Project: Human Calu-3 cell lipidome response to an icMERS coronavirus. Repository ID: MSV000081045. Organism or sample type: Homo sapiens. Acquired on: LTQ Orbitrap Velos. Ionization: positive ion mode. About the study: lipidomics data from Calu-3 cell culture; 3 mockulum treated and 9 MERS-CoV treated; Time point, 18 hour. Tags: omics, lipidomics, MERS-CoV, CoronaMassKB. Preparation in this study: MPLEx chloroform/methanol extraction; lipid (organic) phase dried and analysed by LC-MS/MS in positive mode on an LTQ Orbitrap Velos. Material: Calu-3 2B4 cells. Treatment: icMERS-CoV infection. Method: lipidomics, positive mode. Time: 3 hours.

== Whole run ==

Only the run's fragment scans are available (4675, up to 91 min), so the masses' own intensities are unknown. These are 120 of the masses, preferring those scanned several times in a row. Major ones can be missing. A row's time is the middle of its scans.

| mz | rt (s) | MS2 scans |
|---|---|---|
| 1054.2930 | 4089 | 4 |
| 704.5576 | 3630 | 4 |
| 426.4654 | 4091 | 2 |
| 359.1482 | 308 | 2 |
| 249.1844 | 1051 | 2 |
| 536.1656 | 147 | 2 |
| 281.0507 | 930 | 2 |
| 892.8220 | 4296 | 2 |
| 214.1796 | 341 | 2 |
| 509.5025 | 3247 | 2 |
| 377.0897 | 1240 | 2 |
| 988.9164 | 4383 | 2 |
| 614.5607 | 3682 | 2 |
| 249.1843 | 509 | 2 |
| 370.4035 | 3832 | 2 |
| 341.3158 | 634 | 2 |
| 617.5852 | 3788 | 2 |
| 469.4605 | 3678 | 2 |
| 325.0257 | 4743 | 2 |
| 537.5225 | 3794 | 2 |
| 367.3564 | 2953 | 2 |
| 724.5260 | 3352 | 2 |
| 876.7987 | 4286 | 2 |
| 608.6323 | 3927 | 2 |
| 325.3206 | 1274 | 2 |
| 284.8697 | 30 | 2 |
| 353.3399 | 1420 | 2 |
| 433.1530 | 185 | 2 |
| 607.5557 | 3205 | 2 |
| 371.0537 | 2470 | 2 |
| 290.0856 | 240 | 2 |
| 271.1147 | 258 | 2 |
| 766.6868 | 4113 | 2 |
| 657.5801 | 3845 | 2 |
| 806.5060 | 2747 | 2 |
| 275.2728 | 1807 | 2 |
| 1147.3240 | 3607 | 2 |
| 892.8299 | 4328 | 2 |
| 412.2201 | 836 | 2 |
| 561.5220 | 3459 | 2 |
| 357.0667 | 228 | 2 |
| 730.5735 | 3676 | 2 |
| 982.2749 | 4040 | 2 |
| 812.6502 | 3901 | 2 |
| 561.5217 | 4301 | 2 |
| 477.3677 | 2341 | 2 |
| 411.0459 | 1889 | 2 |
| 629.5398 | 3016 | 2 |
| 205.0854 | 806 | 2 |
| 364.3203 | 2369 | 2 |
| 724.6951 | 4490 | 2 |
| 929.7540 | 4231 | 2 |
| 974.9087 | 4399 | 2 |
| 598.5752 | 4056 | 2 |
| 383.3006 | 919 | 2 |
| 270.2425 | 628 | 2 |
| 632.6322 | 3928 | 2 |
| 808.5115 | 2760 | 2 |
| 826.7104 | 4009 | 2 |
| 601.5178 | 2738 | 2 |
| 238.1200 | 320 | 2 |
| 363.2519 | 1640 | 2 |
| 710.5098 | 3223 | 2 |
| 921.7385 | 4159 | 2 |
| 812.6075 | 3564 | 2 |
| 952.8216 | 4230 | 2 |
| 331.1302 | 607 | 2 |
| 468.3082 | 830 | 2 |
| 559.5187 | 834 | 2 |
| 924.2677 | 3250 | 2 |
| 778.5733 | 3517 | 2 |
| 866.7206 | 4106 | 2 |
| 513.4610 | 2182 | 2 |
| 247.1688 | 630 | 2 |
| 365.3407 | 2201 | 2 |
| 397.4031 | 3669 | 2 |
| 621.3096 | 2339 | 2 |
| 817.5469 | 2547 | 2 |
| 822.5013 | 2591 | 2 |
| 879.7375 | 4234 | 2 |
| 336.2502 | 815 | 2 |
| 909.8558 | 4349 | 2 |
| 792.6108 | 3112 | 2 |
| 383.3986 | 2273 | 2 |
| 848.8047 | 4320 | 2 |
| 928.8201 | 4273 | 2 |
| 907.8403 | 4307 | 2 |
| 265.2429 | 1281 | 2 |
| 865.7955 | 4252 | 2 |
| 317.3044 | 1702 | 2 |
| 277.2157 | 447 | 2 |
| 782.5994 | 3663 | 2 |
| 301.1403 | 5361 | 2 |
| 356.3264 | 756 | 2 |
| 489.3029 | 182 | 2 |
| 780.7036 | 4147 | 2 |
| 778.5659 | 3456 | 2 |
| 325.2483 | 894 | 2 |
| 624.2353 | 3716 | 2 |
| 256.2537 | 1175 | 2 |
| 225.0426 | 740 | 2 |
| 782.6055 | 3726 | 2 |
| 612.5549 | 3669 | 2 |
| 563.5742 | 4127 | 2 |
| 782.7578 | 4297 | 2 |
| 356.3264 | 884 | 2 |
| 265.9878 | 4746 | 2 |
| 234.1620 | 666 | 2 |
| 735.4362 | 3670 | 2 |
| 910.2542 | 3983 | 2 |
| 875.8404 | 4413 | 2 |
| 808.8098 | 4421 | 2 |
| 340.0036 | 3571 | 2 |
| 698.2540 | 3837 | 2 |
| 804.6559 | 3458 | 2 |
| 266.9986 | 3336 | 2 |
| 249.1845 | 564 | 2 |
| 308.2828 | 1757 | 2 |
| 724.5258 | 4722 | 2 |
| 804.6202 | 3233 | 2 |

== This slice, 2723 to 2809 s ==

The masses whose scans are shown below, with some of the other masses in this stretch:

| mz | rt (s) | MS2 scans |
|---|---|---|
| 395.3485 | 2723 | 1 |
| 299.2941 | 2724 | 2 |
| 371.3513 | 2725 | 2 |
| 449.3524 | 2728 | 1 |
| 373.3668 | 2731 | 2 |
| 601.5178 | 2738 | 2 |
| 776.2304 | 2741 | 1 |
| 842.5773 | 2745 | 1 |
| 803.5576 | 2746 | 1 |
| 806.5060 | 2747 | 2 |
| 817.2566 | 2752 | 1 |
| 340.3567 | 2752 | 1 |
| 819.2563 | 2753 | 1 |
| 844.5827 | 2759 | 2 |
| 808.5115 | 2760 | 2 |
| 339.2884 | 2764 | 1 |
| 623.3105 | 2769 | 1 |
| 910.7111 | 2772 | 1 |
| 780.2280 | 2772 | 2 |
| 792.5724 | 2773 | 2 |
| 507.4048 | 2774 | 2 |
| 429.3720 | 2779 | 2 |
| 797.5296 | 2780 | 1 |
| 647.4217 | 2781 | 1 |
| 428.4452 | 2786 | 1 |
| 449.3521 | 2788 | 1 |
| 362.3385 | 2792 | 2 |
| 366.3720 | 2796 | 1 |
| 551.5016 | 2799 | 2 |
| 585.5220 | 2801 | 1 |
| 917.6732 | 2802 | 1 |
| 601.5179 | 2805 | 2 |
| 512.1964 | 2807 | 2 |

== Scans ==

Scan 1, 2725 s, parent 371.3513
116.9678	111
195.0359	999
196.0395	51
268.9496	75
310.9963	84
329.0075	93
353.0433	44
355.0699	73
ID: Best ion formula, uncertain: C23H47O3+. This ion alone may not settle the call. Much of the strong signal is not assigned to this ion.

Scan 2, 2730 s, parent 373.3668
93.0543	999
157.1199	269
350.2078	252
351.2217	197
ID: Tentatively the lipid MG O-20:0 (C23H48O3, [M+H]+).
Peak assignments:
93.0543 C3H9O3+

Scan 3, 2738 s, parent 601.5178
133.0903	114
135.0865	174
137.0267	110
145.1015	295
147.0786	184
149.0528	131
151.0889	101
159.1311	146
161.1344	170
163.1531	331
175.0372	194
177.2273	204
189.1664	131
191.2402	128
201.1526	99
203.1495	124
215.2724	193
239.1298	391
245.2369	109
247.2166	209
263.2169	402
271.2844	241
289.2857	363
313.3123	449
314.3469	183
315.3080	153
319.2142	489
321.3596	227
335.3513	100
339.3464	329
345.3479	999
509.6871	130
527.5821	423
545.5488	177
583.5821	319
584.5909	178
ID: Composition C39H69O4+; not identified further. A better scan would help confirm this. Much of the strong signal is not assigned to this ion.

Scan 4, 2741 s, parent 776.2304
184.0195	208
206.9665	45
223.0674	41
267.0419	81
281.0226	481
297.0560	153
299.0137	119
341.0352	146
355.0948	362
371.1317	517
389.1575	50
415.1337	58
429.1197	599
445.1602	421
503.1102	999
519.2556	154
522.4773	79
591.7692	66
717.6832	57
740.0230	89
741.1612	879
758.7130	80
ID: Likely siloxane background ion. A better scan would help confirm this.

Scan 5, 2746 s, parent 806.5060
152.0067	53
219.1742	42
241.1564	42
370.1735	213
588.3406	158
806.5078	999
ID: Tentatively CC(C)Cc1cc(Cn2c(=O)n(Cc3cc(CC(C)C)c(O)c(C(C)(C)C)c3)c(=O)n(Cc3cc(CC(C)C)c(O)c(C(C)(C)C)c3)c2=O)cc(C(C)(C)C)c1O or a related isomer (C48H69N3O6, [M+Na]+). Class: Benzene and substituted derivatives.
Peak assignments:
152.0067 C3H3N3NaO3+
219.1742 C15H23O+
241.1564 C15H22NaO+
370.1735 C18H25N3NaO4+
806.5078 precursor

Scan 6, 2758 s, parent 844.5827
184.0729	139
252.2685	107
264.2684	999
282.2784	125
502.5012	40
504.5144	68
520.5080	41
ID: Tentatively the lipid PE 44:8 (C49H82NO8P, [M+H]+). A better scan would help confirm this.
Peak assignments:
184.0729 C5H15NO4P+
252.2685 C17H34N+
264.2684 C18H34N+
282.2784 C18H36NO+
504.5144 C34H66NO+
520.5080 C34H66NO2+

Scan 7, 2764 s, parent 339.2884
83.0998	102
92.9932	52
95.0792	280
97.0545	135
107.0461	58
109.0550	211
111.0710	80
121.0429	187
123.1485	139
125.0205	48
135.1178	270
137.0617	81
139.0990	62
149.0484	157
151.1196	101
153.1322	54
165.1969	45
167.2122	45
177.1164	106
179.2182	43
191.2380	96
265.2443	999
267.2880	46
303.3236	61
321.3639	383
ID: Best ion formula, uncertain: C21H39O3+. A better scan would help confirm this. Much of the strong signal is not assigned to this ion.

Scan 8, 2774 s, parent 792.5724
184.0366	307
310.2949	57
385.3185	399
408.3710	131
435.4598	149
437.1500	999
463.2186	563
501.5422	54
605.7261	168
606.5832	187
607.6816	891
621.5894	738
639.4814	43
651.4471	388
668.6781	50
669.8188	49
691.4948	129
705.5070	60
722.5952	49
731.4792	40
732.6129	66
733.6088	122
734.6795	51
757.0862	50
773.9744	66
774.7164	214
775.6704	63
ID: Best ion formula, uncertain: C42H83NO10P+. Much of the strong signal is not assigned to this ion.

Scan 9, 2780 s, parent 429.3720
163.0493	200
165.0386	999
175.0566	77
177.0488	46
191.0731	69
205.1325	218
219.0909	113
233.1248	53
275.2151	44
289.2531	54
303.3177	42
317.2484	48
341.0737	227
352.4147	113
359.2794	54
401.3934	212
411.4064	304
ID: Composition C29H49O2+; not identified further. A better scan would help confirm this. Much of the strong signal is not assigned to this ion.

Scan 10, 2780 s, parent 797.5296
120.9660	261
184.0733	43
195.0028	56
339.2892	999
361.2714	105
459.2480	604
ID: Best ion formula, uncertain: C42H79NaO10P+.
Peak assignments:
195.0028 C3H9NaO6P+
339.2892 C21H39O3+
361.2714 C21H38NaO3+
459.2480 C21H41NaO7P+

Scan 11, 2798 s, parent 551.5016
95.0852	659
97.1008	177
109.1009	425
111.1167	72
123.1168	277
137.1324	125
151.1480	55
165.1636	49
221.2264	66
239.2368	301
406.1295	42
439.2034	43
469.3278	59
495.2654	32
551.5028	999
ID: Composition C35H67O4+; not identified further. Class: Glycerolipids.
Peak assignments:
95.0852 C7H11+
97.1008 C7H13+
109.1009 C8H13+
111.1167 C8H15+
123.1168 C9H15+
137.1324 C10H17+
151.1480 C11H19+
165.1636 C12H21+
221.2264 C16H29+
239.2368 C16H31O+
551.5028 precursor

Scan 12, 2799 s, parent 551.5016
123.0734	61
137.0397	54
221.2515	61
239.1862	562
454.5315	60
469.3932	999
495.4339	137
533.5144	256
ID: Composition C35H67O4+; not identified further. A better scan would help confirm this. Much of the strong signal is not assigned to this ion.

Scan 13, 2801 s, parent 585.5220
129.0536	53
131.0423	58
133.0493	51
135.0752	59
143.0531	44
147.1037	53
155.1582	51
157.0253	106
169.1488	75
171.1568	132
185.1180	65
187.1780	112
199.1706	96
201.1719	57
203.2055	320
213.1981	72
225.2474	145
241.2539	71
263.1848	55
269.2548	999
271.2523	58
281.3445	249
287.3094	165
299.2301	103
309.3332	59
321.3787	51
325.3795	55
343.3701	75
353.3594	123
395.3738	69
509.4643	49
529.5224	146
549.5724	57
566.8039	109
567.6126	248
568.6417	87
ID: Best ion formula, uncertain: C39H69O3+. A better scan would help confirm this. Much of the strong signal is not assigned to this ion.

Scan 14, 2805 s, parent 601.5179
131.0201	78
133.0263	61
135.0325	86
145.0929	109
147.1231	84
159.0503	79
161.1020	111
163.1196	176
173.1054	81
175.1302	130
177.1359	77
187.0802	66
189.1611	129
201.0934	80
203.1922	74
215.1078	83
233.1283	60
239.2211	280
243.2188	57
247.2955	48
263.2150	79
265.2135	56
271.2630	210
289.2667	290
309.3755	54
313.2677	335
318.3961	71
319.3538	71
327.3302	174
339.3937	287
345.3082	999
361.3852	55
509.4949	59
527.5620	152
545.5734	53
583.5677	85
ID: Best ion formula, uncertain: C39H69O4+. Much of the strong signal is not assigned to this ion.

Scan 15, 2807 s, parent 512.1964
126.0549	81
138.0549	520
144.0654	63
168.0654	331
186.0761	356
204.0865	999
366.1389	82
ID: Tentatively globo-H, CC(=O)NC1C(O)OC(CO)C(O)C1OC1OC(CO)C(O)C(O)C1OC1OC(C)C(O)C(O)C1O or a related isomer (C20H35NO15, [M+H-H2O]+). Class: Organooxygen compounds.
Chance of each structure for C20H35NO15 [M+H-H2O]+:
globo-H, CC(=O)NC1C(O)OC(CO)C(O)C1OC1OC(CO)C(O)C(O)C1OC1OC(C)C(O)C(O)C1O, p=31%
Glycan Le-X Trisaccharide, CC(=O)NC1C(O)OC(CO)C(OC2OC(CO)C(O)C(O)C2O)C1OC1OC(C)C(O)C(O)C1O, p=8%
Glycan Le-A Trisaccharide, CC(=O)NC1C(O)OC(CO)C(OC2OC(C)C(O)C(O)C2O)C1OC1OC(CO)C(O)C(O)C1O, p=6%
something else, p=55%
Peak assignments:
126.0549 C6H8NO2+
138.0549 C7H8NO2+
144.0654 C6H10NO3+
168.0654 C8H10NO3+
186.0761 C8H12NO4+
204.0865 C8H14NO5+
366.1389 C14H24NO10+

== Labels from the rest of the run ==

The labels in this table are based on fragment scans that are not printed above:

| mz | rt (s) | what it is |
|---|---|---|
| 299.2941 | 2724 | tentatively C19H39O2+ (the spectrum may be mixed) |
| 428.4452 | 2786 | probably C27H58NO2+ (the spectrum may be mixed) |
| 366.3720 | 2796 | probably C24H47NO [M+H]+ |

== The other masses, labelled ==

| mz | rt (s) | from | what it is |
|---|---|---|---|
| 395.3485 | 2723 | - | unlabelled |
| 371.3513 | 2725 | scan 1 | tentatively C23H47O3+ (the spectrum may be mixed) |
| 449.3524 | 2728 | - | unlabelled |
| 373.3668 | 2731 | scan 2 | tentatively MG O-20:0, C23H48O3 [M+H]+ |
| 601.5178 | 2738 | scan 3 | probably C39H69O4+ (the spectrum may be mixed) |
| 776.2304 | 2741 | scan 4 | probably a siloxane background ion |
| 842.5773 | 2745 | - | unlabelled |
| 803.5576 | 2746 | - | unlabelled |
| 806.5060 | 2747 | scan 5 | tentatively CC(C)Cc1cc(Cn2c(=O)n(Cc3cc(CC(C)C)c(O)c(C(C)(C)C)c3)c(=O)n(Cc3cc(CC(C)C)c(O)c(C(C)(C)C)c3)c2=O)cc(C(C)(C)C)c1O or an isomer, C48H69N3O6 [M+Na]+, usually a lab contaminant |
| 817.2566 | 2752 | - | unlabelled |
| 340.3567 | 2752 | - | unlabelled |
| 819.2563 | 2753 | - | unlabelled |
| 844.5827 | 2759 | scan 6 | tentatively PE 44:8, C49H82NO8P [M+H]+ |
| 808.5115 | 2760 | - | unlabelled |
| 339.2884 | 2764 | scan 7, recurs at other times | tentatively C21H39O3+ (the spectrum may be mixed) (perhaps background, or a peak's tail) |
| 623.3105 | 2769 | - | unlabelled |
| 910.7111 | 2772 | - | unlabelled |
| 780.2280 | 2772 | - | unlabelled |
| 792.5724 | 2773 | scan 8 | tentatively C42H83NO10P+ (the spectrum may be mixed) |
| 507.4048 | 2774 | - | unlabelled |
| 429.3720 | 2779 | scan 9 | probably C29H49O2+ (the spectrum may be mixed) |
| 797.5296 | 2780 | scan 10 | tentatively C42H79NaO10P+ |
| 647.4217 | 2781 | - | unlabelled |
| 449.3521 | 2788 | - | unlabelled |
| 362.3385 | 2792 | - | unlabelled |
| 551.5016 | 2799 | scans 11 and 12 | C35H67O4+ |
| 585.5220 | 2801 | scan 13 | tentatively C39H69O3+ (the spectrum may be mixed) |
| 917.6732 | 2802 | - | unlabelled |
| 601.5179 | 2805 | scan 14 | tentatively C39H69O4+ (the spectrum may be mixed) |
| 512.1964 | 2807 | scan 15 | tentatively globo-H or an isomer, C20H35NO15 [M+H-H2O]+ |